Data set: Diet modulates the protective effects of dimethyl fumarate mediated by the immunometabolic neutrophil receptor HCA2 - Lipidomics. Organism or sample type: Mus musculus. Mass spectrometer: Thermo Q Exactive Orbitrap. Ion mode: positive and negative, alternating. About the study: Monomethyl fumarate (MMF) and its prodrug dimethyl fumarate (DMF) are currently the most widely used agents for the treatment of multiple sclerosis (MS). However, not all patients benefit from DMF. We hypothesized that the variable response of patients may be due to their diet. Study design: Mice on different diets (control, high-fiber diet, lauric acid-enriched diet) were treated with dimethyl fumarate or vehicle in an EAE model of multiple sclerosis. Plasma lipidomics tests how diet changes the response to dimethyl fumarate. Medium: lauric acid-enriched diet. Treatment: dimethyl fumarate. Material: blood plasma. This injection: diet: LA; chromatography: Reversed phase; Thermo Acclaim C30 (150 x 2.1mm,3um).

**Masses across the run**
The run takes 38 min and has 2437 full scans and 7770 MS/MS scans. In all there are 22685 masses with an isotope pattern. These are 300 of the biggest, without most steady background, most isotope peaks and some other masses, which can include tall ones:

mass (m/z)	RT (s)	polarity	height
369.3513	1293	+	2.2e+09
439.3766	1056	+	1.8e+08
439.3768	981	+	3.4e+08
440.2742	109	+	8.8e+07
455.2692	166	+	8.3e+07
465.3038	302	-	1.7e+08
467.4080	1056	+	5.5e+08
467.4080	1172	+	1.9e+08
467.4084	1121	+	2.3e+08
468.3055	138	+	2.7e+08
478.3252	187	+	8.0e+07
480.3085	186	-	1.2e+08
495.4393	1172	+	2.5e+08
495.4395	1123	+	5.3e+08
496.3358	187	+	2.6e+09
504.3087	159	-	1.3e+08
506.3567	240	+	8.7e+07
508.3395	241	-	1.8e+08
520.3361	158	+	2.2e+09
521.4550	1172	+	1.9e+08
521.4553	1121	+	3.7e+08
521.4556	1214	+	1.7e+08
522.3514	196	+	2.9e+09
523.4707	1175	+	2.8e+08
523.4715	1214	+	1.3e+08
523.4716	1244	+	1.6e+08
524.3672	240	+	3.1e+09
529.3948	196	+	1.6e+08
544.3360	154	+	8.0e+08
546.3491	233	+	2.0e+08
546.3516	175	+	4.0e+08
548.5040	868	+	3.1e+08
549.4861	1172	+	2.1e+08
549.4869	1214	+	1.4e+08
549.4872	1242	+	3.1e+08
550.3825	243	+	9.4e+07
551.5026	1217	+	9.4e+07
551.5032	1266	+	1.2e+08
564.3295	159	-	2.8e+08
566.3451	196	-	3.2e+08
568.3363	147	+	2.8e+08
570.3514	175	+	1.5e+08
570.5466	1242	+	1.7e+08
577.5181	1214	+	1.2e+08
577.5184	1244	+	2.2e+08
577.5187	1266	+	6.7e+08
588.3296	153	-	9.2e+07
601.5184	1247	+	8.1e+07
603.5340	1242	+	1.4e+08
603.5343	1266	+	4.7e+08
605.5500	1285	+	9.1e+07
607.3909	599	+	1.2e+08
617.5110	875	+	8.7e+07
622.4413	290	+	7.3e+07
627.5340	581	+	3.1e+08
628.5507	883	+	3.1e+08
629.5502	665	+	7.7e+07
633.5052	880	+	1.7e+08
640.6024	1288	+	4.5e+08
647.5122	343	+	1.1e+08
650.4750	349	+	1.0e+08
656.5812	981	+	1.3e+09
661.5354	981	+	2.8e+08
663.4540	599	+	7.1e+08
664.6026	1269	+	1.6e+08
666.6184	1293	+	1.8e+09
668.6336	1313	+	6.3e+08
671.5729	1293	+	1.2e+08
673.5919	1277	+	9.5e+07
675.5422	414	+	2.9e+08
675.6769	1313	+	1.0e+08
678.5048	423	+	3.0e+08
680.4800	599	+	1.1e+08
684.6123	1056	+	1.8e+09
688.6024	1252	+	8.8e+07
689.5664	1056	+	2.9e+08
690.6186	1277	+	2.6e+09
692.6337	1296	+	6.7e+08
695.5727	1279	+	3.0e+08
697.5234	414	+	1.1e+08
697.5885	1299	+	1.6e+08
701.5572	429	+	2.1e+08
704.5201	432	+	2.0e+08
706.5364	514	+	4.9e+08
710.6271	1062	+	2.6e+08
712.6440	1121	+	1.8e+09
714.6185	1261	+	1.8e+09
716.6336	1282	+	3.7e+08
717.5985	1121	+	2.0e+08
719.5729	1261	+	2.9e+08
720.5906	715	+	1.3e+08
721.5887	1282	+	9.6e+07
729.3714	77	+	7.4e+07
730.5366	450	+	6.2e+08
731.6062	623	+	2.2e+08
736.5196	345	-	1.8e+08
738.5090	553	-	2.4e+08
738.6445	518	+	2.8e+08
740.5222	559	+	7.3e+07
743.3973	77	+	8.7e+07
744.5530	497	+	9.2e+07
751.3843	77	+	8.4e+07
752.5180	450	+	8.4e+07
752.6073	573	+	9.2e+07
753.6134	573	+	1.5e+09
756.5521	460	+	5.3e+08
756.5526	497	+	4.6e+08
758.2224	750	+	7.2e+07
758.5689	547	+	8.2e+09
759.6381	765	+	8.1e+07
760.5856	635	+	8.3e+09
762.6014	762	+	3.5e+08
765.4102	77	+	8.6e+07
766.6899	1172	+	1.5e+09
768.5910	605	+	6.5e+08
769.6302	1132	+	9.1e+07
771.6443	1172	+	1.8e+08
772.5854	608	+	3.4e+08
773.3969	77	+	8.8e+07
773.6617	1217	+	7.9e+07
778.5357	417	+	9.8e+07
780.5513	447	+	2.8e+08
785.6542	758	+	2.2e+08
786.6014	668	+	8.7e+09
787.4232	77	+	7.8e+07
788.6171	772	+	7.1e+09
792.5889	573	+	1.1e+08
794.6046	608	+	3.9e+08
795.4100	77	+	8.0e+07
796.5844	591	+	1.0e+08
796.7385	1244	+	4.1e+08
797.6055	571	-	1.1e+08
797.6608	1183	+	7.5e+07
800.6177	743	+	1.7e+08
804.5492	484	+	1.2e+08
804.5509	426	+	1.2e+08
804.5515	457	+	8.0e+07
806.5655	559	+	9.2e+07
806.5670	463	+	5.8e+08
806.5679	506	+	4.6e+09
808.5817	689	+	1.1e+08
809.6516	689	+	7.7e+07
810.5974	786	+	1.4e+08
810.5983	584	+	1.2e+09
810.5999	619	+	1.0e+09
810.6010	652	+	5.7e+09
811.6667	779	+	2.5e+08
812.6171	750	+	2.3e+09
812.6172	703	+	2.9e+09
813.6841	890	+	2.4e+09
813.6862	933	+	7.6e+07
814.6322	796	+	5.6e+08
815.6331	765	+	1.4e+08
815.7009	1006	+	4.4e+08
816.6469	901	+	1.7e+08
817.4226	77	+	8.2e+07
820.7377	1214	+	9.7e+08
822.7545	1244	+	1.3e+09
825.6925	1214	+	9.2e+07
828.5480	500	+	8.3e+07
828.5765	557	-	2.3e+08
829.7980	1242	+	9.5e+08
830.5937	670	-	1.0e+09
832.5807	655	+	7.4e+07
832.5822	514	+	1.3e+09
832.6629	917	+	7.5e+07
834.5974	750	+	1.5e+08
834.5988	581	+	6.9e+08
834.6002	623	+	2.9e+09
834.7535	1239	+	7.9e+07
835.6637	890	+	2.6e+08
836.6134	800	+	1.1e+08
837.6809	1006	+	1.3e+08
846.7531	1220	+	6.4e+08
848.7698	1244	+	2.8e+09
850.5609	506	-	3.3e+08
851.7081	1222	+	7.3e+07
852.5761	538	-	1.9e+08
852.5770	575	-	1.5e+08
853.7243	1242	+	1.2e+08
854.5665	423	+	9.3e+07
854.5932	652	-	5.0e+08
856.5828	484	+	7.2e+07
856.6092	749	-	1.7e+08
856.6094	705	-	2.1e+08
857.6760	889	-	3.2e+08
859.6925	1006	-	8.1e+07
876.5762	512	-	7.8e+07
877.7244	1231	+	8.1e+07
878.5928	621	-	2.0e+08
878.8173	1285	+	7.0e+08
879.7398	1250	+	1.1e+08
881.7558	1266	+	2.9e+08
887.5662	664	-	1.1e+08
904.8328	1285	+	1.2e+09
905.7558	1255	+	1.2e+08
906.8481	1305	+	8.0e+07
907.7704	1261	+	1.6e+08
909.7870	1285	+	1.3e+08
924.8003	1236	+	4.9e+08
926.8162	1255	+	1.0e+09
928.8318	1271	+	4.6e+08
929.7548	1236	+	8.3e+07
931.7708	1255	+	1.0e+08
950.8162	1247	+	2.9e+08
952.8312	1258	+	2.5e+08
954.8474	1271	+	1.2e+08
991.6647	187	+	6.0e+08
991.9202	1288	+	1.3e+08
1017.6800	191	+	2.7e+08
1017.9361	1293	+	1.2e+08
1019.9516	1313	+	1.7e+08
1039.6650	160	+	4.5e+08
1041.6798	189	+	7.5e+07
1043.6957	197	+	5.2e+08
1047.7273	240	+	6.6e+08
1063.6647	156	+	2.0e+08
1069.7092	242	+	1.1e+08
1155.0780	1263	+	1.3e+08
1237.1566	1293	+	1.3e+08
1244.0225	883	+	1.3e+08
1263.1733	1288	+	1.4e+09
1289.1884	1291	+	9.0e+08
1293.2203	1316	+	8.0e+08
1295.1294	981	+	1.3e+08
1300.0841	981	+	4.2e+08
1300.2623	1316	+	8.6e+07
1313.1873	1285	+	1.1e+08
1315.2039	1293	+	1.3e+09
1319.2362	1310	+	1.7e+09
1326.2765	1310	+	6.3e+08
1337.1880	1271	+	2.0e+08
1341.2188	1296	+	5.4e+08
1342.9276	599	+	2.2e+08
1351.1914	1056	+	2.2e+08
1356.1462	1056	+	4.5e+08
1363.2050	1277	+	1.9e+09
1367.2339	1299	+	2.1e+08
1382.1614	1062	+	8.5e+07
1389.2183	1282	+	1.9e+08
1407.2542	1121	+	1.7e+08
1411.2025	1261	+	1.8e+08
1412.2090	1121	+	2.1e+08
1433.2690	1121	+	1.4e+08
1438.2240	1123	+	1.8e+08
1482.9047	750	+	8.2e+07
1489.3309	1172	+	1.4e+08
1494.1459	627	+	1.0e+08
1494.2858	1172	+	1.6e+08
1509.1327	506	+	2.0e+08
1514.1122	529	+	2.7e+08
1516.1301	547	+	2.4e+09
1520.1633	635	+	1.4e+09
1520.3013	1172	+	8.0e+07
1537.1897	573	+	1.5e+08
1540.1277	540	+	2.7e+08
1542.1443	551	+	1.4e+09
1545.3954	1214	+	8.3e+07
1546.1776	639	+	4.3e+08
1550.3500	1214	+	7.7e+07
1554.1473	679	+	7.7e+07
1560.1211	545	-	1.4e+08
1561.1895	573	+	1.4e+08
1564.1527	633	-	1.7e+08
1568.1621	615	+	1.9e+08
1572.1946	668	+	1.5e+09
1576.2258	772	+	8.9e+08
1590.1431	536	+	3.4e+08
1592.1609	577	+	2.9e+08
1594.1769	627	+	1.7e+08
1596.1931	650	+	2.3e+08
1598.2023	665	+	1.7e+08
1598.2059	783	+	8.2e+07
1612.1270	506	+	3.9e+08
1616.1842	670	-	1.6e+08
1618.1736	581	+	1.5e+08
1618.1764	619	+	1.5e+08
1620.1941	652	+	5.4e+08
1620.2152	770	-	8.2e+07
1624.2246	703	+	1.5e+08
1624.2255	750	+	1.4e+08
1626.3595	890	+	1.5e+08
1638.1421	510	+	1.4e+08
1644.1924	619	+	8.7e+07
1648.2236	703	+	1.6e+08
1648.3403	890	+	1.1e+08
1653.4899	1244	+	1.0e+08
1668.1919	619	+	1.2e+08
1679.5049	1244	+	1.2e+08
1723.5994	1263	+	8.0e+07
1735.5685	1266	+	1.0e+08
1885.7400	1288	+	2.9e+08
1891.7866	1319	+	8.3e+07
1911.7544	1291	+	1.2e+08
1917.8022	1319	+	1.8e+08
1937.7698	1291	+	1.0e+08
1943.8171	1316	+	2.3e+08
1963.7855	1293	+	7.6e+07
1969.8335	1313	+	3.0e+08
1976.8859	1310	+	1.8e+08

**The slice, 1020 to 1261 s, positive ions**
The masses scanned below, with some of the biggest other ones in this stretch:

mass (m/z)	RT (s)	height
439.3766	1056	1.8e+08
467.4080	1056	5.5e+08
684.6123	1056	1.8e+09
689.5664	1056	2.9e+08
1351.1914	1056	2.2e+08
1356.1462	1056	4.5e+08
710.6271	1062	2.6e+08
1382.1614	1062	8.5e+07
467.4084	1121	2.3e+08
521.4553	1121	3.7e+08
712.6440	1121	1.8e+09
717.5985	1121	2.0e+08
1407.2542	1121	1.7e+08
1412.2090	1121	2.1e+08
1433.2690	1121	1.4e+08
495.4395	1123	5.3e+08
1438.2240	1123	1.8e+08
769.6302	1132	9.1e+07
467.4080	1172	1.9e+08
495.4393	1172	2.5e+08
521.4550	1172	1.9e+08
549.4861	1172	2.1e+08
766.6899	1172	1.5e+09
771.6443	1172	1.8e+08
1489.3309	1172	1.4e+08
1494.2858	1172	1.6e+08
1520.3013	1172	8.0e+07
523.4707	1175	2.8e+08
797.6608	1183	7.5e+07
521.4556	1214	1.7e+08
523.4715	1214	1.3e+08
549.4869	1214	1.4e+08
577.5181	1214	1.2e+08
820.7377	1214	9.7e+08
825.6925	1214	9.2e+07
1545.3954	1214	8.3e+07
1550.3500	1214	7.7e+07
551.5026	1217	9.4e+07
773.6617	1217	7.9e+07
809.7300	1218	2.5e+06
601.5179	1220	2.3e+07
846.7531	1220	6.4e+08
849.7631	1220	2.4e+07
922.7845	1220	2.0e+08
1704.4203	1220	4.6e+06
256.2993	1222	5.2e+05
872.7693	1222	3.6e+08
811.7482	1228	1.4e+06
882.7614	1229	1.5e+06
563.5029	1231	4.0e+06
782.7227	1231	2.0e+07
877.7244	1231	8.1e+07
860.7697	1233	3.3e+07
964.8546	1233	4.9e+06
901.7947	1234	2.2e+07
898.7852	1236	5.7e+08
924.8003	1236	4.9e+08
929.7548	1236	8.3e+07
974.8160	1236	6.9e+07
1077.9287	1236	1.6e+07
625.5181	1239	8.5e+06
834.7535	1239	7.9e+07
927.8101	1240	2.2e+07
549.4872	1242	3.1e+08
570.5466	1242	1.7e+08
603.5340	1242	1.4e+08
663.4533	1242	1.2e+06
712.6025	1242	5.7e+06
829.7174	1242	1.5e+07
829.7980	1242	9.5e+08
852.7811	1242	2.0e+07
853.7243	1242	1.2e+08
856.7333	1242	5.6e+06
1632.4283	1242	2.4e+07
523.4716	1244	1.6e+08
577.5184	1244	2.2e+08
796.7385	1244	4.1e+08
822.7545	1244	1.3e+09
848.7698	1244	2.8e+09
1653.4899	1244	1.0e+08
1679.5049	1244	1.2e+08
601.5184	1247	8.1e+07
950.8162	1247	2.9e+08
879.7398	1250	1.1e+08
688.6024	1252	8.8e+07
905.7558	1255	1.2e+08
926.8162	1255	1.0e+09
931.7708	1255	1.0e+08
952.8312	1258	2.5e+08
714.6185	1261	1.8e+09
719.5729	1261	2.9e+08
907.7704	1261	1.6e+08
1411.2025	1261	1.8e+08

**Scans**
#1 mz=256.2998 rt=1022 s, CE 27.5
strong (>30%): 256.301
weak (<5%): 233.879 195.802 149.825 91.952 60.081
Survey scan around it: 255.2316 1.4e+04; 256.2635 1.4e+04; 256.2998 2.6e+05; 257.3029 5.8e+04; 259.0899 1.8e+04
Ion formula probably C17H38N+.

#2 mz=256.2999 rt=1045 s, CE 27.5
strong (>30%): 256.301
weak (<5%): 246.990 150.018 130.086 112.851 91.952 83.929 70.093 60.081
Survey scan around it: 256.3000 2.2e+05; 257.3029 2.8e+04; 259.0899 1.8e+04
Ion formula probably C17H38N+.

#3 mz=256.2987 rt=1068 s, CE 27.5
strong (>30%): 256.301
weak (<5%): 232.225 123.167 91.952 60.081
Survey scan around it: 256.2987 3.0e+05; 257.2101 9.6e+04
Ion formula probably C17H38N+.

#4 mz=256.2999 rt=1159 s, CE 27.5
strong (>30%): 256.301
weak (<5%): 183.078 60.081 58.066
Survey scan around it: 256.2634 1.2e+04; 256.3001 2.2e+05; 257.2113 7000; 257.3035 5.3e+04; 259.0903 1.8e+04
Composition C17H38N+; not identified further. Likely class: Organonitrogen compounds.
Peak formulas, by exact mass: 256.301 = precursor; 60.081 = C3H10N+; 58.066 = C3H8N+

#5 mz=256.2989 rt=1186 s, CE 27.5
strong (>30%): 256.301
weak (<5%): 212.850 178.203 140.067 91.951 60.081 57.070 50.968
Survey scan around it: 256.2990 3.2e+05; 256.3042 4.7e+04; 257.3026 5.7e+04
Ion formula probably C17H38N+.

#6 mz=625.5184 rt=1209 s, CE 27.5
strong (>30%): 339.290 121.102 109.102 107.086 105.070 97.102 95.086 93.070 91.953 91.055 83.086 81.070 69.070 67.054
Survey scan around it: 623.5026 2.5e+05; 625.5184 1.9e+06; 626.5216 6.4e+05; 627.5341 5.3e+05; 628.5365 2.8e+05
Ion C41H69O4+, likely [M+H-H2O]+ of C41H70O5; structure open. Likely class: Glycerolipids.
Peak formulas, by exact mass: 339.290 = C21H39O3+; 121.102 = C9H13+; 109.102 = C8H13+; 107.086 = C8H11+; 105.070 = C8H9+; 97.102 = C7H13+; 95.086 = C7H11+; 93.070 = C7H9+; 91.055 = C7H7+; 83.086 = C6H11+; 81.070 = C6H9+; 69.070 = C5H9+; 67.054 = C5H7+

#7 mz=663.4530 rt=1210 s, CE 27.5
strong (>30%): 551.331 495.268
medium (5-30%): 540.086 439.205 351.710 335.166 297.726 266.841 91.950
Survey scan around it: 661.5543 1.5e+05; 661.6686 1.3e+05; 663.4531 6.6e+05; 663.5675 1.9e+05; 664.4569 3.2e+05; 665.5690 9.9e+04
[M+H]+ of C42H63O4P; probably Tris(2,4-di-tert-butylphenyl)phosphate, CC(C)(C)c1ccc(OP(=O)(Oc2ccc(C(C)(C)C)cc2C(C)(C)C)Oc2ccc(C(C)(C)C)cc2C(C)(C)C)c(C(C)(C)C)c1 or a near isomer.
Peak formulas, by exact mass: 551.331 = C34H48O4P+; 495.268 = C30H40O4P+; 439.205 = C26H32O4P+
Structure candidates for C42H63O4P [M+H]+, most likely first: Tris(2,4-di-tert-butylphenyl)phosphate, CC(C)(C)c1ccc(OP(=O)(Oc2ccc(C(C)(C)C)cc2C(C)(C)C)Oc2ccc(C(C)(C)C)cc2C(C)(C)C)c(C(C)(C)C)c1: 0.38; tris(3,5-ditert-butylphenyl) phosphate, CC(C)(C)c1cc(OP(=O)(Oc2cc(C(C)(C)C)cc(C(C)(C)C)c2)Oc2cc(C(C)(C)C)cc(C(C)(C)C)c2)cc(C(C)(C)C)c1: 0.04; not listed: 0.58

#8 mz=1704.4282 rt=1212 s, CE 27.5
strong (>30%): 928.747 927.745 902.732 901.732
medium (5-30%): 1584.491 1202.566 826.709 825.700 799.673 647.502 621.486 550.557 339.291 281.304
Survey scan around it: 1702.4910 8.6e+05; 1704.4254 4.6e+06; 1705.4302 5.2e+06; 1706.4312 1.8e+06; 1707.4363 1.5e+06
Ion formula probably C108H192NaO12+. Another ion of the same compound would help confirm this. Some main peaks are unassigned, so the spectrum may be mixed.

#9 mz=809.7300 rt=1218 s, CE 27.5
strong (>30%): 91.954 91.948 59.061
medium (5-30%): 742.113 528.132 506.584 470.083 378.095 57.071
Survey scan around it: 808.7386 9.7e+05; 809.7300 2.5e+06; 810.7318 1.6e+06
Fragments with one fitting formula: 59.061 C2H7N2+, 57.071 C4H9+.

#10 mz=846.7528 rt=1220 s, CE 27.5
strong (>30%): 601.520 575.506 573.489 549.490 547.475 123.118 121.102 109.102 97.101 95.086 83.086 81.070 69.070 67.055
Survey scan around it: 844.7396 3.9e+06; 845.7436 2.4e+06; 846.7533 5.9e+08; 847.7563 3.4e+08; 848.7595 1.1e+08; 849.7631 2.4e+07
[M+NH4]+ of TG 50:3, C53H96O6 (rule-based lipid annotation). Sum composition; the individual chains are not resolved.
Peak formulas, by exact mass: 601.520 = C39H69O4+; 575.506 = C37H67O4+; 573.489 = C37H65O4+; 549.490 = C35H65O4+; 547.475 = C35H63O4+; 123.118 = C9H15+; 121.102 = C9H13+; 109.102 = C8H13+; 97.101 = C7H13+; 95.086 = C7H11+; 83.086 = C6H11+; 81.070 = C6H9+; 69.070 = C5H9+; 67.055 = C5H7+

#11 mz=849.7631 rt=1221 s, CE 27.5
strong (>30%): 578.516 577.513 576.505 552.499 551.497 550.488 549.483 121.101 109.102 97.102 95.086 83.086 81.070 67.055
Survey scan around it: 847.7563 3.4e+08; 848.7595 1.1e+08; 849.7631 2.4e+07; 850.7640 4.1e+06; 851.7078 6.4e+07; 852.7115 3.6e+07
Ion formula probably C52H101N2O6+. Another ion of the same compound would help confirm this.
Peak formulas, by exact mass: 578.516 = C36H68NO4+; 577.513 = C32H69N2O6+; 576.505 = C36H66NO4+; 552.499 = C34H66NO4+; 550.488 = C34H64NO4+; 549.483 = C30H65N2O6+; 121.101 = C9H13+; 109.102 = C8H13+; 97.102 = C7H13+; 95.086 = C7H11+; 83.086 = C6H11+; 81.070 = C6H9+; 67.055 = C5H7+

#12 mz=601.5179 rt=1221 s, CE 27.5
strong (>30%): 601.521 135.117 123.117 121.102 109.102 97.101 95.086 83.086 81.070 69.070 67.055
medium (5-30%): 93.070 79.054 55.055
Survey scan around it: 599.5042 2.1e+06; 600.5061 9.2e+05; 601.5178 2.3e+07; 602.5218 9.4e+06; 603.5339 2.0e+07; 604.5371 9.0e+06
Ion C39H69O4+, likely [M+H-H2O]+ of C39H70O5; structure open. Likely class: Glycerolipids.
Peak formulas, by exact mass: 601.521 = precursor; 135.117 = C10H15+; 123.117 = C9H15+; 121.102 = C9H13+; 109.102 = C8H13+; 97.101 = C7H13+; 95.086 = C7H11+; 93.070 = C7H9+; 83.086 = C6H11+; 81.070 = C6H9+; 79.054 = C6H7+; 69.070 = C5H9+; 67.055 = C5H7+; 55.055 = C4H7+

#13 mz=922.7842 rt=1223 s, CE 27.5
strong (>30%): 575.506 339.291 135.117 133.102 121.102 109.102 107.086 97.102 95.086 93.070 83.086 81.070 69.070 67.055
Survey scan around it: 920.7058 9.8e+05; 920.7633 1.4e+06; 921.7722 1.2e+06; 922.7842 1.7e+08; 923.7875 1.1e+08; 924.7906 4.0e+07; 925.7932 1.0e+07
Lipid: TG 56:7 (C59H100O6, [M+NH4]+).
Peak formulas, by exact mass: 575.506 = C37H67O4+; 339.291 = C21H39O3+; 135.117 = C10H15+; 133.102 = C10H13+; 121.102 = C9H13+; 109.102 = C8H13+; 107.086 = C8H11+; 97.102 = C7H13+; 95.086 = C7H11+; 93.070 = C7H9+; 83.086 = C6H11+; 81.070 = C6H9+; 69.070 = C5H9+; 67.055 = C5H7+

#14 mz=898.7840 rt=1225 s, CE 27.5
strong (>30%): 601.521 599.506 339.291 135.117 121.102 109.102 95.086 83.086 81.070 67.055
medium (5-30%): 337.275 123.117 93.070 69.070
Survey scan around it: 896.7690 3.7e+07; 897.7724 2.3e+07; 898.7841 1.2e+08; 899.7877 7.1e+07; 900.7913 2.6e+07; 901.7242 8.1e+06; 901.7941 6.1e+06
[M+NH4]+ of TG 54:5, C57H100O6 (rule-based lipid annotation).
Peak formulas, by exact mass: 601.521 = C39H69O4+; 599.506 = C39H67O4+; 339.291 = C21H39O3+; 337.275 = C21H37O3+; 135.117 = C10H15+; 123.117 = C9H15+; 121.102 = C9H13+; 109.102 = C8H13+; 95.086 = C7H11+; 93.070 = C7H9+; 83.086 = C6H11+; 81.070 = C6H9+; 69.070 = C5H9+; 67.055 = C5H7+

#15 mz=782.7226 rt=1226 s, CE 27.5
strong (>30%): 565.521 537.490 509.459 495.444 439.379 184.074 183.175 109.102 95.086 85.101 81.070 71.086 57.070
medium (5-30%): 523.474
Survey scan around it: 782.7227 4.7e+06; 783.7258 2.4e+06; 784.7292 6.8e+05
triacylglycerol; TG 45:0; C48H92O6; [M+NH4]+. Sum composition; the individual chains are not resolved.
Peak formulas, by exact mass: 565.521 = C36H69O4+; 537.490 = C34H65O4+; 523.474 = C33H63O4+; 509.459 = C32H61O4+; 495.444 = C31H59O4+; 439.379 = C27H51O4+; 183.175 = C12H23O+; 109.102 = C8H13+; 95.086 = C7H11+; 85.101 = C6H13+; 81.070 = C6H9+; 71.086 = C5H11+; 57.070 = C4H9+

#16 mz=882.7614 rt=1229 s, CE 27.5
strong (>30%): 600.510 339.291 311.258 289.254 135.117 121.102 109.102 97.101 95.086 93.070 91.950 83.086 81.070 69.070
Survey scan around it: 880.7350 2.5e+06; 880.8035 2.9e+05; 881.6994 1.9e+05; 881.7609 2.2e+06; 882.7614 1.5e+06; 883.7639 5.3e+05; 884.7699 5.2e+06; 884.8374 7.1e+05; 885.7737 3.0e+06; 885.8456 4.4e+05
Ion formula probably C57H101O6+.

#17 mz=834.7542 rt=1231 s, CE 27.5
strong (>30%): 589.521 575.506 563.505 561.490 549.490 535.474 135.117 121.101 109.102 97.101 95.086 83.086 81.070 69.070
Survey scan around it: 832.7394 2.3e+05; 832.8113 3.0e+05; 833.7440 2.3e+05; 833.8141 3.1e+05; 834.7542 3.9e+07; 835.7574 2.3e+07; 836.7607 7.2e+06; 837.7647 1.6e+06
Level 3: TG 49:2 | C52H96O6 | [M+NH4]+.
Peak formulas, by exact mass: 589.521 = C38H69O4+; 575.506 = C37H67O4+; 563.505 = C36H67O4+; 561.490 = C36H65O4+; 549.490 = C35H65O4+; 535.474 = C34H63O4+; 135.117 = C10H15+; 121.101 = C9H13+; 109.102 = C8H13+; 97.101 = C7H13+; 95.086 = C7H11+; 83.086 = C6H11+; 81.070 = C6H9+; 69.070 = C5H9+

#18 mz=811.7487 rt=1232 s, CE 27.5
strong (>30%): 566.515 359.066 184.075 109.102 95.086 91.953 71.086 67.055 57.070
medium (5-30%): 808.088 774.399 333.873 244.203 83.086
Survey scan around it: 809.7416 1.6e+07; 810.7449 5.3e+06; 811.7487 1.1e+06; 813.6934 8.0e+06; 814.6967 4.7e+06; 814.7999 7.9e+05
Fragments with one fitting formula: 109.102 C8H13+, 95.086 C7H11+, 83.086 C6H11+, 71.086 C5H11+, 67.055 C5H7+, 57.070 C4H9+.

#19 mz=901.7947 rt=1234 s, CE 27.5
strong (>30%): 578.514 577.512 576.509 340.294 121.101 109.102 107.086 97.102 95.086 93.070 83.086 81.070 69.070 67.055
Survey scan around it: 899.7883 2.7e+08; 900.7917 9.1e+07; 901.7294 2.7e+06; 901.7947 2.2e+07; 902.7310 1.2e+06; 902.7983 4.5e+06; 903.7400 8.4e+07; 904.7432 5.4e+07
Composition C56H105N2O6+; not identified further. Another ion of the same compound would help confirm this.
Peak formulas, by exact mass: 578.514 = C36H68NO4+; 577.512 = C32H69N2O6+; 121.101 = C9H13+; 109.102 = C8H13+; 107.086 = C8H11+; 97.102 = C7H13+; 95.086 = C7H11+; 93.070 = C7H9+; 83.086 = C6H11+; 81.070 = C6H9+; 69.070 = C5H9+; 67.055 = C5H7+

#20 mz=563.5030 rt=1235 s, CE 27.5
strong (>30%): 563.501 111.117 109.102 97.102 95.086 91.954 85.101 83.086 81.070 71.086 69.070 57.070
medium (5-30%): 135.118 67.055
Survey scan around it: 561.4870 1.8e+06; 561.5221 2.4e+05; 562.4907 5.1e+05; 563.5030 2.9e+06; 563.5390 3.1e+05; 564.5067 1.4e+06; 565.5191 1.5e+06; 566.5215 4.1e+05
Ion C36H67O4+, likely [M+H-H2O]+ of C36H68O5; structure open.
Peak formulas, by exact mass: 563.501 = precursor; 135.118 = C10H15+; 111.117 = C8H15+; 109.102 = C8H13+; 97.102 = C7H13+; 95.086 = C7H11+; 85.101 = C6H13+; 83.086 = C6H11+; 81.070 = C6H9+; 71.086 = C5H11+; 69.070 = C5H9+; 67.055 = C5H7+; 57.070 = C4H9+

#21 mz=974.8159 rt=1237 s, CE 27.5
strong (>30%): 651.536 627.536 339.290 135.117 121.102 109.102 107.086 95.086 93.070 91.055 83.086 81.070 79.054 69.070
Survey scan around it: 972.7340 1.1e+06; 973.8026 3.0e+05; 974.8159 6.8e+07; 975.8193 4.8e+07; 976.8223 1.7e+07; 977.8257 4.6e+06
Level 3: TG 60:9 | C63H104O6 | [M+NH4]+.
Peak formulas, by exact mass: 651.536 = C43H71O4+; 627.536 = C41H71O4+; 339.290 = C21H39O3+; 135.117 = C10H15+; 121.102 = C9H13+; 109.102 = C8H13+; 107.086 = C8H11+; 95.086 = C7H11+; 93.070 = C7H9+; 91.055 = C7H7+; 83.086 = C6H11+; 81.070 = C6H9+; 79.054 = C6H7+; 69.070 = C5H9+

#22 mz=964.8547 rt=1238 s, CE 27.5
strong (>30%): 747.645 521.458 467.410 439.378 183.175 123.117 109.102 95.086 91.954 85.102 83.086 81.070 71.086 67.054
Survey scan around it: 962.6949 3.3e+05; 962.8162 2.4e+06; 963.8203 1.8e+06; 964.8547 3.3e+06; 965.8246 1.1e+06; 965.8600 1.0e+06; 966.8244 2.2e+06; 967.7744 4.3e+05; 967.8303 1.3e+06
Fragments with one fitting formula: 123.117 C9H15+, 109.102 C8H13+, 85.102 C6H13+, 83.086 C6H11+, 71.086 C5H11+.

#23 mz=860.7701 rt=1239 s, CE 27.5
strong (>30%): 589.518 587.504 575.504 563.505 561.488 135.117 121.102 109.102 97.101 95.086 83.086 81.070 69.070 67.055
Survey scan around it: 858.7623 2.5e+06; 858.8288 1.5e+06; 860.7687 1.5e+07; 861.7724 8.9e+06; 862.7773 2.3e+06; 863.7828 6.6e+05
triacylglycerol; TG 51:3; C54H98O6; [M+NH4]+. Only the total of carbons and double bonds is known.
Peak formulas, by exact mass: 589.518 = C38H69O4+; 587.504 = C38H67O4+; 575.504 = C37H67O4+; 563.505 = C36H67O4+; 561.488 = C36H65O4+; 135.117 = C10H15+; 121.102 = C9H13+; 109.102 = C8H13+; 97.101 = C7H13+; 95.086 = C7H11+; 83.086 = C6H11+; 81.070 = C6H9+; 69.070 = C5H9+; 67.055 = C5H7+

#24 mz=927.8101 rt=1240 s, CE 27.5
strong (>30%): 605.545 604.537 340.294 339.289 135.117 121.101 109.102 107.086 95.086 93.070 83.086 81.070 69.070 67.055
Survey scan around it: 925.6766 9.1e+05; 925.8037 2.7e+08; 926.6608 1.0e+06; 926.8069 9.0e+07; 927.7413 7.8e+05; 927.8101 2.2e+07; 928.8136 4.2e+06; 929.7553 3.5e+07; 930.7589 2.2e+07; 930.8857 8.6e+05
Composition C58H107N2O6+; not identified further. Another ion of the same compound would help confirm this.
Peak formulas, by exact mass: 605.545 = C34H73N2O6+; 604.537 = C38H70NO4+; 339.289 = C21H39O3+; 135.117 = C10H15+; 121.101 = C9H13+; 109.102 = C8H13+; 107.086 = C8H11+; 95.086 = C7H11+; 93.070 = C7H9+; 83.086 = C6H11+; 81.070 = C6H9+; 69.070 = C5H9+; 67.055 = C5H7+

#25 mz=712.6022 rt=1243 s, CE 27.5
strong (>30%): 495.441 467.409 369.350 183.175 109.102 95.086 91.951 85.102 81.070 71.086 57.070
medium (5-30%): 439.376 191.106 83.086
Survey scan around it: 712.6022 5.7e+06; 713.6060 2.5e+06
Fragments with one fitting formula: 109.102 C8H13+, 95.086 C7H11+, 85.102 C6H13+, 83.086 C6H11+, 81.070 C6H9+, 71.086 C5H11+, 57.070 C4H9+.

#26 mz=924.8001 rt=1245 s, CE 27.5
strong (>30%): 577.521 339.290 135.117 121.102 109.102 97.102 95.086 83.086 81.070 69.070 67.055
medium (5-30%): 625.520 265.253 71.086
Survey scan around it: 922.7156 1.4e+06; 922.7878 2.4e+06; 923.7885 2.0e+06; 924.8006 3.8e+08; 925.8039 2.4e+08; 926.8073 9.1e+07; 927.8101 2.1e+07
Level 3: TG 56:6 | C59H102O6 | [M+NH4]+. Only the total of carbons and double bonds is known.
Peak formulas, by exact mass: 625.520 = C41H69O4+; 577.521 = C37H69O4+; 339.290 = C21H39O3+; 265.253 = C18H33O+; 135.117 = C10H15+; 121.102 = C9H13+; 109.102 = C8H13+; 97.102 = C7H13+; 95.086 = C7H11+; 83.086 = C6H11+; 81.070 = C6H9+; 71.086 = C5H11+; 69.070 = C5H9+; 67.055 = C5H7+

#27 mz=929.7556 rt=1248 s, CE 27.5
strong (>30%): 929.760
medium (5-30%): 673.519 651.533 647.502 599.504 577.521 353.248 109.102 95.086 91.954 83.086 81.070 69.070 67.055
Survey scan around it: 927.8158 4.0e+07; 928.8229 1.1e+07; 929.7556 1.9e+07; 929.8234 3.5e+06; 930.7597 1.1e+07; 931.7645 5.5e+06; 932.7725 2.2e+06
Appears at about the same time as scan 26, and the two masses fit one molecule, C59H102O6, as [M+NH4]+ there and [M+Na]+ here. That would make the ion C59H102NaO6+.
Peak formulas, by exact mass: 929.760 = precursor; 673.519 = C43H70NaO4+; 109.102 = C8H13+; 95.086 = C7H11+; 83.086 = C6H11+; 81.070 = C6H9+; 69.070 = C5H9+; 67.055 = C5H7+

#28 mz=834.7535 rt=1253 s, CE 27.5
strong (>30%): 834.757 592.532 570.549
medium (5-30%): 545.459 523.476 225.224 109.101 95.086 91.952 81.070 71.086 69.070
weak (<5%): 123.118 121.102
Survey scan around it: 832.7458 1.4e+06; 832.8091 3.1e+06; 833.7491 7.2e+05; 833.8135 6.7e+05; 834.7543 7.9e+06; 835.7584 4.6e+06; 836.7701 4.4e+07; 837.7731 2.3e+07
Ion formula probably C52H100NO6+.
Peak formulas, by exact mass: 834.757 = precursor; 592.532 = C37H70NO4+; 570.549 = C35H72NO4+; 523.476 = C33H63O4+; 225.224 = C15H29O+; 123.118 = C9H15+; 121.102 = C9H13+; 109.101 = C8H13+; 95.086 = C7H11+; 81.070 = C6H9+; 71.086 = C5H11+; 69.070 = C5H9+

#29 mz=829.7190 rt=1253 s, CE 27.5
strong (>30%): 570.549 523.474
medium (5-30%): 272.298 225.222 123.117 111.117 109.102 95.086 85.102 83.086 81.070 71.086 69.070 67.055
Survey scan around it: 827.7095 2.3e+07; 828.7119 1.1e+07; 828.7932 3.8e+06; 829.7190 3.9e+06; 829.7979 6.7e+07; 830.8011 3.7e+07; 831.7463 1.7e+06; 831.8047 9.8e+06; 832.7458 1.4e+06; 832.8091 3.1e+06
Ion formula probably C51H96NaO6+. What was isolated is the M+2 isotope of that ion. The spectrum may be mixed.

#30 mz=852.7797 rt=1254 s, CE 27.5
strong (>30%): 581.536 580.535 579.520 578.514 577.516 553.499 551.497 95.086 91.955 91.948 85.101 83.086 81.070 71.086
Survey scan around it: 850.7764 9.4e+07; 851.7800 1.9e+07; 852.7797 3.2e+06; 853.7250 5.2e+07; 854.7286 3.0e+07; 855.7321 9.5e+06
Fragments with one fitting formula: 85.101 C6H13+, 83.086 C6H11+, 71.086 C5H11+.

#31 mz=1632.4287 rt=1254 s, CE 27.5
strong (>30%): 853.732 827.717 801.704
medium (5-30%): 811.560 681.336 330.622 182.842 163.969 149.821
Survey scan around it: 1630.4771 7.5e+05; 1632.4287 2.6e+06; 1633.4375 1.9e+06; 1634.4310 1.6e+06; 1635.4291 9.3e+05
Composition C102H192NaO12+; not identified further. Another ion of the same compound would help confirm this. Some main peaks are unassigned, so the spectrum may be mixed.

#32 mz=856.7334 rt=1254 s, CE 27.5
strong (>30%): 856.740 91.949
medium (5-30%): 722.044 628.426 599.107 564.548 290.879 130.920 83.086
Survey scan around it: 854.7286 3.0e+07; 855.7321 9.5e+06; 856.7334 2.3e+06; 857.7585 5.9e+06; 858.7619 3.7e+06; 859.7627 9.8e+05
Composition C52H99NNaO6+; not identified further. Another ion of the same compound would help confirm this.

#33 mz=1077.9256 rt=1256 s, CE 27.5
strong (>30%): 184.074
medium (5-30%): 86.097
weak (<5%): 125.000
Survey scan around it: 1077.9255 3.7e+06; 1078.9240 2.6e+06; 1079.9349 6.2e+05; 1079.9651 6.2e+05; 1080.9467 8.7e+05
Ion formula probably C65H126N2O7P+.
Peak formulas, by exact mass: 184.074 = C5H15NO4P+; 86.097 = C5H12N+

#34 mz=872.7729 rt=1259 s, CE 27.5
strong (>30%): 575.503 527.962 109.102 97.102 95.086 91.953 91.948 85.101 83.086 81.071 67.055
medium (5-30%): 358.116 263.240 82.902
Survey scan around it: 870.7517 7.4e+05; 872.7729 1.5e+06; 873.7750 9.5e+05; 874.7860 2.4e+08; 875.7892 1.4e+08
Ion formula probably C55H102NO6+.
Peak formulas, by exact mass: 575.503 = C37H67O4+; 263.240 = C18H31O+; 109.102 = C8H13+; 97.102 = C7H13+; 95.086 = C7H11+; 85.101 = C6H13+; 83.086 = C6H11+; 81.071 = C6H9+; 67.055 = C5H7+

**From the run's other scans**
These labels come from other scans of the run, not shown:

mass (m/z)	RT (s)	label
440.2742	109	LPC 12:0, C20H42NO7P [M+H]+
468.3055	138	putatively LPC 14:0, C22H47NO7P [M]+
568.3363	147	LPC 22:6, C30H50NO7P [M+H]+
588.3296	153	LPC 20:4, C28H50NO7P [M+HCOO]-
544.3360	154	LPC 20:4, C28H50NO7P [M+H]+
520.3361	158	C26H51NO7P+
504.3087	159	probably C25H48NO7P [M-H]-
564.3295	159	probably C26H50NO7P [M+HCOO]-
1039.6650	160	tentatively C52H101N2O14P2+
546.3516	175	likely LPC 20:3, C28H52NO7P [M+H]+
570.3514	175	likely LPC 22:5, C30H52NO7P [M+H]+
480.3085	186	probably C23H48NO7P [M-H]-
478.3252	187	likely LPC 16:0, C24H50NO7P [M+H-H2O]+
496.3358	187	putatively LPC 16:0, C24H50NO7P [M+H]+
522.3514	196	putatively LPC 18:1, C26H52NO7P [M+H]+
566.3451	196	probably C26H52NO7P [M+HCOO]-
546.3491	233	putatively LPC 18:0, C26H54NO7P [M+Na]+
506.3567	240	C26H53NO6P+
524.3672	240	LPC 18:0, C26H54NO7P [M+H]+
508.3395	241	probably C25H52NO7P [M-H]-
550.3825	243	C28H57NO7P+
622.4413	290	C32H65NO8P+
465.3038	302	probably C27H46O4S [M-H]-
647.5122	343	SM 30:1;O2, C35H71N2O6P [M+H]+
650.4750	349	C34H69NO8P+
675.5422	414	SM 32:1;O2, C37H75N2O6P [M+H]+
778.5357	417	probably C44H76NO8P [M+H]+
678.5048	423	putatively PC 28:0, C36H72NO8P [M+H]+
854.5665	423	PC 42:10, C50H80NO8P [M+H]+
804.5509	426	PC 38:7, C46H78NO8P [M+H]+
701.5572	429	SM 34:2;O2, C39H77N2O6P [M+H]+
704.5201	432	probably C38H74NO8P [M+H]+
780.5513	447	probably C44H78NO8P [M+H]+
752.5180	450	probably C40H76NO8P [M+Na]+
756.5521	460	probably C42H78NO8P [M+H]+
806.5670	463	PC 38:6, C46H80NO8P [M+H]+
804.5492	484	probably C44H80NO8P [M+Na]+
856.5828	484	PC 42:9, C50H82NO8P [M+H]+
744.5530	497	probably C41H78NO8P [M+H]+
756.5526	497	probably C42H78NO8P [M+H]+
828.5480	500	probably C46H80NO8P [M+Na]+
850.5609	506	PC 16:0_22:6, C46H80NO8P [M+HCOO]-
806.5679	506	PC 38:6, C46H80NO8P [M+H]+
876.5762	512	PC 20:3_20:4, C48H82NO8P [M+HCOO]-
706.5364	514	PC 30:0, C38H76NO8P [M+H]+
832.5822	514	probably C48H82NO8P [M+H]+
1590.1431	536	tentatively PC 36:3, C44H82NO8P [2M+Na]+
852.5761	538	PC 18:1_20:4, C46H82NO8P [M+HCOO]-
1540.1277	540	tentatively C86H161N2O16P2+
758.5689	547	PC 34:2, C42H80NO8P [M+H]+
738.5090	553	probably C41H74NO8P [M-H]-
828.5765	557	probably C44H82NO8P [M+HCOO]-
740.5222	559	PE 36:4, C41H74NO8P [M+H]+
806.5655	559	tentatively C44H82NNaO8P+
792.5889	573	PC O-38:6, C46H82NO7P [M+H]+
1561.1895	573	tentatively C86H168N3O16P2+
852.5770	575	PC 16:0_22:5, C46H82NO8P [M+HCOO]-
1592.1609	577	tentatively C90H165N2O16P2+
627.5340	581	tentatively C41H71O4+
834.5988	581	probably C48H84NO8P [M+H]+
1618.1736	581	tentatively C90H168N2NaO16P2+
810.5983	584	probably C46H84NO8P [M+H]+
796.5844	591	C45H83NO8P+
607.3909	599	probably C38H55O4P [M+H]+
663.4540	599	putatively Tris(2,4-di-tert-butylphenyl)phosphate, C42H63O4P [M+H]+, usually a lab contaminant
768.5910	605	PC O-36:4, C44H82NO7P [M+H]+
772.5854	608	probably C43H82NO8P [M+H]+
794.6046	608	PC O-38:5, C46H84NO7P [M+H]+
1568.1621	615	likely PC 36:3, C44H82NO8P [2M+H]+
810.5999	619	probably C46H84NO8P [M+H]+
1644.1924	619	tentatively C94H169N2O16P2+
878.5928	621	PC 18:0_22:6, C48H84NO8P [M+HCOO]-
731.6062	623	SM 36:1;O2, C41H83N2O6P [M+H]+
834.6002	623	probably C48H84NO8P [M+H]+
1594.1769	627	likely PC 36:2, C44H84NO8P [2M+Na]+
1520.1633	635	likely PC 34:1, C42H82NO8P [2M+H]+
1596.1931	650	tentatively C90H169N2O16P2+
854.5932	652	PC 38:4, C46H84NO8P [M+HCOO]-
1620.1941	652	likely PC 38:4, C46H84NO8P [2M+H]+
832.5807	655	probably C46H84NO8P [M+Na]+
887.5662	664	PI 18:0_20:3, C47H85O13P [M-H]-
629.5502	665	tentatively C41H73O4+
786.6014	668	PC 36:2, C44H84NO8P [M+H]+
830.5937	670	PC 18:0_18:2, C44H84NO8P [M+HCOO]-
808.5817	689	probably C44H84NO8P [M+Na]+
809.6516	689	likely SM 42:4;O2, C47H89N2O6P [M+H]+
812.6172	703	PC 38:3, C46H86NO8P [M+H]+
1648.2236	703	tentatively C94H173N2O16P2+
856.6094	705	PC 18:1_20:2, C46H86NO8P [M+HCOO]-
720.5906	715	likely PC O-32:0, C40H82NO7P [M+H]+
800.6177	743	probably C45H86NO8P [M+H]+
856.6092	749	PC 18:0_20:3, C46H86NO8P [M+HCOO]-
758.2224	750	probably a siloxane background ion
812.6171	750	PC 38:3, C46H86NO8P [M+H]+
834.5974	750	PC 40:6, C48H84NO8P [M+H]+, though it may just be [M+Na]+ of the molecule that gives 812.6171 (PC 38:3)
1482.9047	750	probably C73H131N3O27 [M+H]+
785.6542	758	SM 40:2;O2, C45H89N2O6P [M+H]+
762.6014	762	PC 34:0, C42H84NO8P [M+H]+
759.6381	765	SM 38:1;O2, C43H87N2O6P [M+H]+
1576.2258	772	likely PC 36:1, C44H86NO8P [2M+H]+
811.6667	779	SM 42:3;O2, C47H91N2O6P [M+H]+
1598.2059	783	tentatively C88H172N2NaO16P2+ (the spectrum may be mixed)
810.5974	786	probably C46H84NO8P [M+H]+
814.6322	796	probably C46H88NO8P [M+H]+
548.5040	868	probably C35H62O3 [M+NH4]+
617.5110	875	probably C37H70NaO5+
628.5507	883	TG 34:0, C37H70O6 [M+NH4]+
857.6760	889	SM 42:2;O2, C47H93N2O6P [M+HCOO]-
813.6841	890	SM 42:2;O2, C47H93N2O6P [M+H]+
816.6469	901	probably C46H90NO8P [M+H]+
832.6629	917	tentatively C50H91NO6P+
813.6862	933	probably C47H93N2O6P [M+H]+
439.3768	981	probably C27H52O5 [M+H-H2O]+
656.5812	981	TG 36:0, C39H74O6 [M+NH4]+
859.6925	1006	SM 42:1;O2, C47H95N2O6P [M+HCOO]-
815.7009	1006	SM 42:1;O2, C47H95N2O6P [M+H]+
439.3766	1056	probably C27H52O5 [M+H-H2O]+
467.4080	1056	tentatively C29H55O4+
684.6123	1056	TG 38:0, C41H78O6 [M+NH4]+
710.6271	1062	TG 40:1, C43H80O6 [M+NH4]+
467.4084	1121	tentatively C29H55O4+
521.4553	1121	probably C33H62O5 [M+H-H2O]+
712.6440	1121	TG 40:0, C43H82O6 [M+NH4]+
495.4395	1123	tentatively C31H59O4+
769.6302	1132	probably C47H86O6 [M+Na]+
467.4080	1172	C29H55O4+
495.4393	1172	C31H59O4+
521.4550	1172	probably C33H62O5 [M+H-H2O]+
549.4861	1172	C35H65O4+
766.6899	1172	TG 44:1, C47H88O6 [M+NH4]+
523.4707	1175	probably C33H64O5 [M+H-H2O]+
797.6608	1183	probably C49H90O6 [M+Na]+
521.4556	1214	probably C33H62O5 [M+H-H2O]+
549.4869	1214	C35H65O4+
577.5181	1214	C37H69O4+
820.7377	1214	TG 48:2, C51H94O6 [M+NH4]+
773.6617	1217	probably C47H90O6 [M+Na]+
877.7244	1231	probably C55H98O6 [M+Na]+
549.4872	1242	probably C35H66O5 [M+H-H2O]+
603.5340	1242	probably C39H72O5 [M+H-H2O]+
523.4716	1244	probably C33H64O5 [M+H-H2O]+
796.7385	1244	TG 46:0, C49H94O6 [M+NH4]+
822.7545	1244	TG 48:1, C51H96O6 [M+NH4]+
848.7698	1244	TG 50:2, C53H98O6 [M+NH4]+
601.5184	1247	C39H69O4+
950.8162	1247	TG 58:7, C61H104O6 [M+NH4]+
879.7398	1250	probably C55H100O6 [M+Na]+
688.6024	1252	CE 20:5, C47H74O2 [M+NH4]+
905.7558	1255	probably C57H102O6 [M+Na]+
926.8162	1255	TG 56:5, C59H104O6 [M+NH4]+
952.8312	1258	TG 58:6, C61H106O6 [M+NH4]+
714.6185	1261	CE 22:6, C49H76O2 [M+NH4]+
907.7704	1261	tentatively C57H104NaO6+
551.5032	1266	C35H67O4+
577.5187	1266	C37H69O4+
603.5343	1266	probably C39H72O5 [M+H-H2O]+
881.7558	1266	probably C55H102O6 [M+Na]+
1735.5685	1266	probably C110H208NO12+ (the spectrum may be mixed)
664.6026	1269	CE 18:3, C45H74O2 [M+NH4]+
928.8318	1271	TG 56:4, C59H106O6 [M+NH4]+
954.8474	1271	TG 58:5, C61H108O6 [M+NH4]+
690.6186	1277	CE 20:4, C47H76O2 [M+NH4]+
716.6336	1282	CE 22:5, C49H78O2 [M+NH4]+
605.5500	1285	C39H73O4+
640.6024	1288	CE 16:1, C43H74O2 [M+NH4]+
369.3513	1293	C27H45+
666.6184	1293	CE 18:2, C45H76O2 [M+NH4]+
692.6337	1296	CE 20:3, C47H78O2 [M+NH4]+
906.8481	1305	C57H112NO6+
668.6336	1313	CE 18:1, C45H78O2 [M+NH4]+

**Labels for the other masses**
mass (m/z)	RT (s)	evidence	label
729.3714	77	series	probably an ethoxylated polymer, in a series with steps of C2H4O
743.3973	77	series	probably an ethoxylated polymer, in a series with steps of C2H4O
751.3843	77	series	probably an ethoxylated polymer, in a series with steps of C2H4O
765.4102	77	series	probably an ethoxylated polymer, in a series with steps of C2H4O
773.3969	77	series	probably an ethoxylated polymer, in a series with steps of C2H4O
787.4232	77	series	probably an ethoxylated polymer, in a series with steps of C2H4O
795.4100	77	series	probably an ethoxylated polymer, in a series with steps of C2H4O
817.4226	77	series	probably an ethoxylated polymer, in a series with steps of C2H4O
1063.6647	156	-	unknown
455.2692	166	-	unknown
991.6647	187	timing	probably [2M+H]+ of the molecule that gives 496.3358 (putatively LPC 16:0)
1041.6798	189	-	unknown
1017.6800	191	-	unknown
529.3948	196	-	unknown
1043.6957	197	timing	probably [2M+H]+ of the molecule that gives 522.3514 (putatively LPC 18:1)
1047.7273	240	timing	probably [2M+H]+ of the molecule that gives 524.3672 (LPC 18:0)
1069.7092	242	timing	probably [2M+Na]+ of the molecule that gives 524.3672 (LPC 18:0)
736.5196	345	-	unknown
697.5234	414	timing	probably [M+Na]+ of the molecule that gives 675.5422 (SM 32:1;O2)
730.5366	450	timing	probably [M+H]+ of the molecule that gives 752.5180 (C40H76NO8P)
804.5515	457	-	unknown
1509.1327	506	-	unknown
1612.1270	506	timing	probably [2M+H]+ of the molecule that gives 806.5679 (PC 38:6)
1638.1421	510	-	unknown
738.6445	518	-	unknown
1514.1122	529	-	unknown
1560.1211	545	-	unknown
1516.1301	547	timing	probably [2M+H]+ of the molecule that gives 758.5689 (PC 34:2)
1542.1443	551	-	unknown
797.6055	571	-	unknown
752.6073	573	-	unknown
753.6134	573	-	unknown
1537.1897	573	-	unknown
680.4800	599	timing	probably [M+NH4]+ of the molecule that gives 663.4540 (putatively Tris(2,4-di-tert-butylphenyl)phosphate), usually a lab contaminant
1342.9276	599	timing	probably [2M+NH4]+ of the molecule that gives 663.4540 (putatively Tris(2,4-di-tert-butylphenyl)phosphate), usually a lab contaminant
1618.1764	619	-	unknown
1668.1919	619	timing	probably [2M+H]+ of the molecule that gives 834.6002 (C48H84NO8P)
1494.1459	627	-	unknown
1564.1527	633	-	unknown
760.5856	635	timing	probably [M+H]+ of the molecule that gives 1520.1633 (likely PC 34:1)
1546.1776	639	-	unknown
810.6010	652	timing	probably [M+H]+ of the molecule that gives 1620.1941 (likely PC 38:4)
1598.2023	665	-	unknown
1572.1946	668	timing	probably [2M+H]+ of the molecule that gives 786.6014 (PC 36:2)
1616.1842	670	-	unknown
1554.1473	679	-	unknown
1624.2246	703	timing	probably [2M+H]+ of the molecule that gives 812.6172 (PC 38:3)
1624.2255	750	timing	probably [2M+H]+ of the molecule that gives 812.6171 (PC 38:3)
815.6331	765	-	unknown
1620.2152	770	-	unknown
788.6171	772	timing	probably [M+H]+ of the molecule that gives 1576.2258 (likely PC 36:1)
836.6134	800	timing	probably [M+Na]+ of the molecule that gives 814.6322 (C46H88NO8P)
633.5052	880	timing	probably [M+Na]+ of the molecule that gives 628.5507 (TG 34:0)
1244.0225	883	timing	probably [2M+Na]+ of the molecule that gives 628.5507 (TG 34:0)
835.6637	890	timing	probably [M+Na]+ of the molecule that gives 813.6841 (SM 42:2;O2)
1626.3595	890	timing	probably [2M+H]+ of the molecule that gives 813.6841 (SM 42:2;O2)
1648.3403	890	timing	probably [2M+Na]+ of the molecule that gives 813.6841 (SM 42:2;O2)
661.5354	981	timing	probably [M+Na]+ of the molecule that gives 656.5812 (TG 36:0)
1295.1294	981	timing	probably [2M+NH4]+ of the molecule that gives 656.5812 (TG 36:0)
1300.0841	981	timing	probably [2M+Na]+ of the molecule that gives 656.5812 (TG 36:0)
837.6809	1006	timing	probably [M+Na]+ of the molecule that gives 815.7009 (SM 42:1;O2)
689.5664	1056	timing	probably [M+Na]+ of the molecule that gives 684.6123 (TG 38:0)
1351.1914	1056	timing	probably [2M+NH4]+ of the molecule that gives 684.6123 (TG 38:0)
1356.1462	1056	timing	probably [2M+Na]+ of the molecule that gives 684.6123 (TG 38:0)
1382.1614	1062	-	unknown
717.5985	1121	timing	probably [M+Na]+ of the molecule that gives 712.6440 (TG 40:0)
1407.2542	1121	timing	probably [2M+NH4]+ of the molecule that gives 712.6440 (TG 40:0)
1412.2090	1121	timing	probably [2M+Na]+ of the molecule that gives 712.6440 (TG 40:0)
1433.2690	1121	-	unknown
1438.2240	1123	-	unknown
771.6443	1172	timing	probably [M+Na]+ of the molecule that gives 766.6899 (TG 44:1)
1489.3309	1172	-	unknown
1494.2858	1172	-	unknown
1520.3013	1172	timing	probably [2M+Na]+ of the molecule that gives 766.6899 (TG 44:1)
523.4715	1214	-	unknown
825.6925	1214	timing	probably [M+Na]+ of the molecule that gives 820.7377 (TG 48:2)
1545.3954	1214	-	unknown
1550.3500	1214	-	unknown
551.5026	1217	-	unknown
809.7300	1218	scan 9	unknown
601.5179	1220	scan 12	probably C39H70O5 [M+H-H2O]+
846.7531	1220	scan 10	TG 50:3, C53H96O6 [M+NH4]+
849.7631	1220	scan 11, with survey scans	probably an isotope peak of 846.7531, and not the ion that its scan alone suggests
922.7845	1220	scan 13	TG 56:7, C59H100O6 [M+NH4]+
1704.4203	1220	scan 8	tentatively C108H192NaO12+ (the spectrum may be mixed)
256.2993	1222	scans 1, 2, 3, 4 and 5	tentatively C17H38N+
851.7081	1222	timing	probably [M+Na]+ of the molecule that gives 846.7531 (TG 50:3)
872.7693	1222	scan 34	tentatively C55H102NO6+
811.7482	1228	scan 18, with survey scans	probably an isotope peak of 808.7383
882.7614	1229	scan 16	perhaps an isotope peak of C57H101O6+
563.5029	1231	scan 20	probably C36H68O5 [M+H-H2O]+
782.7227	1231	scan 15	TG 45:0, C48H92O6 [M+NH4]+
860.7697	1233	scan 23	TG 51:3, C54H98O6 [M+NH4]+
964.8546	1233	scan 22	unknown
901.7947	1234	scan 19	probably C56H105N2O6+
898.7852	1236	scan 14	TG 54:5, C57H100O6 [M+NH4]+
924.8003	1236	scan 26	TG 56:6, C59H102O6 [M+NH4]+
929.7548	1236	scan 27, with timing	probably [M+Na]+ of the molecule that gives 924.8003 (TG 56:6)
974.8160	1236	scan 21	TG 60:9, C63H104O6 [M+NH4]+
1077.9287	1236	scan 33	tentatively C65H126N2O7P+
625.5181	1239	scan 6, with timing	C41H69O4+, probably an in-source fragment of the molecule that gives 924.8003 (TG 56:6)
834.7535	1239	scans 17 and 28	TG 49:2, C52H96O6 [M+NH4]+
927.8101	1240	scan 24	probably C58H107N2O6+
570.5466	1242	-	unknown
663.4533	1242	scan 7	likely Tris(2,4-di-tert-butylphenyl)phosphate or an isomer, C42H63O4P [M+H]+, usually a lab contaminant
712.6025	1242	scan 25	unknown
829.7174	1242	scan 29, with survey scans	probably an isotope peak of 827.7093
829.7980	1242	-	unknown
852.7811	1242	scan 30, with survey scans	probably an isotope peak of 848.7698
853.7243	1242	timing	probably [M+Na]+ of the molecule that gives 848.7698 (TG 50:2)
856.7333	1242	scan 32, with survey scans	probably an isotope peak of 853.7243, and not the ion that its scan alone suggests
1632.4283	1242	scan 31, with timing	probably [2M+Na]+ of the molecule that gives 822.7545 (TG 48:1)
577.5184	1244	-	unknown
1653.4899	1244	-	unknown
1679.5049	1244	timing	probably [2M+NH4]+ of the molecule that gives 848.7698 (TG 50:2)
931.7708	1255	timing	probably [M+Na]+ of the molecule that gives 926.8162 (TG 56:5)
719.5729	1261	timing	probably [M+Na]+ of the molecule that gives 714.6185 (CE 22:6)
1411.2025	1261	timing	probably [2M+NH4]+ of the molecule that gives 714.6185 (CE 22:6)
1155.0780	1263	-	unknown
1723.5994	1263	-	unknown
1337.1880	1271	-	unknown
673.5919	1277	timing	probably [M+H]+ of the molecule that gives 690.6186 (CE 20:4)
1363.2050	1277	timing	probably [2M+NH4]+ of the molecule that gives 690.6186 (CE 20:4)
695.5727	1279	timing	probably [M+Na]+ of the molecule that gives 690.6186 (CE 20:4)
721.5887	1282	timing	probably [M+Na]+ of the molecule that gives 716.6336 (CE 22:5)
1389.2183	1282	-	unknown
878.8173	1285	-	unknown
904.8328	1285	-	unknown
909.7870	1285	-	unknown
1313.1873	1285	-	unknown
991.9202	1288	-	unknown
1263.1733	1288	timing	probably [2M+NH4]+ of the molecule that gives 640.6024 (CE 16:1)
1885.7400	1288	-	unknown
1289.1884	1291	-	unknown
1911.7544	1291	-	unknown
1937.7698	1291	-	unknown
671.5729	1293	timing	probably [M+Na]+ of the molecule that gives 666.6184 (CE 18:2)
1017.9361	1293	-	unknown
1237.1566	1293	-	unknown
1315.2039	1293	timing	probably [2M+NH4]+ of the molecule that gives 666.6184 (CE 18:2)
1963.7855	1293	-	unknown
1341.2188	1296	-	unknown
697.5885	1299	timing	probably [M+Na]+ of the molecule that gives 692.6337 (CE 20:3)
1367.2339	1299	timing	probably [2M+NH4]+ of the molecule that gives 692.6337 (CE 20:3)
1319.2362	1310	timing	probably [2M+NH4]+ of the molecule that gives 668.6336 (CE 18:1)
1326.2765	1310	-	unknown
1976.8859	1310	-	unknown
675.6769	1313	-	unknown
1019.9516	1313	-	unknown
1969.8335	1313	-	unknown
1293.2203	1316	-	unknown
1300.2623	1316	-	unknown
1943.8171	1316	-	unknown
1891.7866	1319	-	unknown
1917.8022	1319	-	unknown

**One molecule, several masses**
- At 187 s, 2 masses probably come from one molecule, putatively LPC 16:0 (C24H50NO7P): 496.3358 [M+H]+ and 991.6647 [2M+H]+.
- At 196 s, 2 masses probably come from one molecule, putatively LPC 18:1 (C26H52NO7P): 522.3514 [M+H]+ and 1043.6957 [2M+H]+.
- At 240 s, 3 masses probably come from one molecule, LPC 18:0 (C26H54NO7P): 524.3672 [M+H]+, 1047.7273 [2M+H]+ and 1069.7092 [2M+Na]+.
- At 414 s, 2 masses probably come from one molecule, SM 32:1;O2 (C37H75N2O6P): 675.5422 [M+H]+ and 697.5234 [M+Na]+.
- At 450 s, 2 masses probably come from one molecule, C40H76NO8P: 752.5180 [M+Na]+ and 730.5366 [M+H]+.
- At 506 s, 2 masses probably come from one molecule, PC 38:6 (C46H80NO8P): 806.5679 [M+H]+ and 1612.1270 [2M+H]+.
- At 547 s, 2 masses probably come from one molecule, PC 34:2 (C42H80NO8P): 758.5689 [M+H]+ and 1516.1301 [2M+H]+.
- At 599 s, 3 masses probably come from one molecule, putatively Tris(2,4-di-tert-butylphenyl)phosphate (C42H63O4P), usually a lab contaminant: 663.4540 [M+H]+, 680.4800 [M+NH4]+ and 1342.9276 [2M+NH4]+.
- At 623 s, 2 masses probably come from one molecule, C48H84NO8P: 834.6002 [M+H]+ and 1668.1919 [2M+H]+.
- At 635 s, 2 masses probably come from one molecule, likely PC 34:1 (C42H82NO8P): 1520.1633 [2M+H]+ and 760.5856 [M+H]+.
- At 652 s, 2 masses probably come from one molecule, likely PC 38:4 (C46H84NO8P): 1620.1941 [2M+H]+ and 810.6010 [M+H]+.
- At 668 s, 2 masses probably come from one molecule, PC 36:2 (C44H84NO8P): 786.6014 [M+H]+ and 1572.1946 [2M+H]+.
- At 703 s, 2 masses probably come from one molecule, PC 38:3 (C46H86NO8P): 812.6172 [M+H]+ and 1624.2246 [2M+H]+.
- At 750 s, 2 masses probably come from one molecule, PC 38:3 (C46H86NO8P): 812.6171 [M+H]+ and 1624.2255 [2M+H]+.
- At 772 s, 2 masses probably come from one molecule, likely PC 36:1 (C44H86NO8P): 1576.2258 [2M+H]+ and 788.6171 [M+H]+.
- At 796 s, 2 masses probably come from one molecule, C46H88NO8P: 814.6322 [M+H]+ and 836.6134 [M+Na]+.
- At 883 s, 3 masses probably come from one molecule, TG 34:0 (C37H70O6): 628.5507 [M+NH4]+, 633.5052 [M+Na]+ and 1244.0225 [2M+Na]+.
- At 890 s, 4 masses probably come from one molecule, SM 42:2;O2 (C47H93N2O6P): 813.6841 [M+H]+, 835.6637 [M+Na]+, 1626.3595 [2M+H]+ and 1648.3403 [2M+Na]+.
- At 981 s, 4 masses probably come from one molecule, TG 36:0 (C39H74O6): 656.5812 [M+NH4]+, 661.5354 [M+Na]+, 1300.0841 [2M+Na]+ and 1295.1294 [2M+NH4]+.
- At 1006 s, 2 masses probably come from one molecule, SM 42:1;O2 (C47H95N2O6P): 815.7009 [M+H]+ and 837.6809 [M+Na]+.
- At 1056 s, 4 masses probably come from one molecule, TG 38:0 (C41H78O6): 684.6123 [M+NH4]+, 689.5664 [M+Na]+, 1356.1462 [2M+Na]+ and 1351.1914 [2M+NH4]+.
- At 1121 s, 4 masses probably come from one molecule, TG 40:0 (C43H82O6): 712.6440 [M+NH4]+, 717.5985 [M+Na]+, 1412.2090 [2M+Na]+ and 1407.2542 [2M+NH4]+.
- At 1172 s, 3 masses probably come from one molecule, TG 44:1 (C47H88O6): 766.6899 [M+NH4]+, 771.6443 [M+Na]+ and 1520.3013 [2M+Na]+.
- At 1214 s, 2 masses probably come from one molecule, TG 48:2 (C51H94O6): 820.7377 [M+NH4]+ and 825.6925 [M+Na]+.
- At 1220 s, 2 masses probably come from one molecule, TG 50:3 (C53H96O6): 846.7531 [M+NH4]+ and 851.7081 [M+Na]+.
- At 1236 s, 3 masses probably come from one molecule, TG 56:6 (C59H102O6): 924.8003 [M+NH4]+, 929.7548 [M+Na]+ and 625.5181 fragment.
- At 1244 s, 3 masses probably come from one molecule, TG 50:2 (C53H98O6): 848.7698 [M+NH4]+, 853.7243 [M+Na]+ and 1679.5049 [2M+NH4]+.
- At 1244 s, 2 masses probably come from one molecule, TG 48:1 (C51H96O6): 822.7545 [M+NH4]+ and 1632.4283 [2M+Na]+.
- At 1255 s, 2 masses probably come from one molecule, TG 56:5 (C59H104O6): 926.8162 [M+NH4]+ and 931.7708 [M+Na]+.
- At 1261 s, 3 masses probably come from one molecule, CE 22:6 (C49H76O2): 714.6185 [M+NH4]+, 719.5729 [M+Na]+ and 1411.2025 [2M+NH4]+.
- At 1277 s, 4 masses probably come from one molecule, CE 20:4 (C47H76O2): 690.6186 [M+NH4]+, 673.5919 [M+H]+, 695.5727 [M+Na]+ and 1363.2050 [2M+NH4]+.
- At 1282 s, 2 masses probably come from one molecule, CE 22:5 (C49H78O2): 716.6336 [M+NH4]+ and 721.5887 [M+Na]+.
- At 1288 s, 2 masses probably come from one molecule, CE 16:1 (C43H74O2): 640.6024 [M+NH4]+ and 1263.1733 [2M+NH4]+.
- At 1293 s, 3 masses probably come from one molecule, CE 18:2 (C45H76O2): 666.6184 [M+NH4]+, 671.5729 [M+Na]+ and 1315.2039 [2M+NH4]+.
- At 1296 s, 3 masses probably come from one molecule, CE 20:3 (C47H78O2): 692.6337 [M+NH4]+, 697.5885 [M+Na]+ and 1367.2339 [2M+NH4]+.
- At 1313 s, 2 masses probably come from one molecule, CE 18:1 (C45H78O2): 668.6336 [M+NH4]+ and 1319.2362 [2M+NH4]+.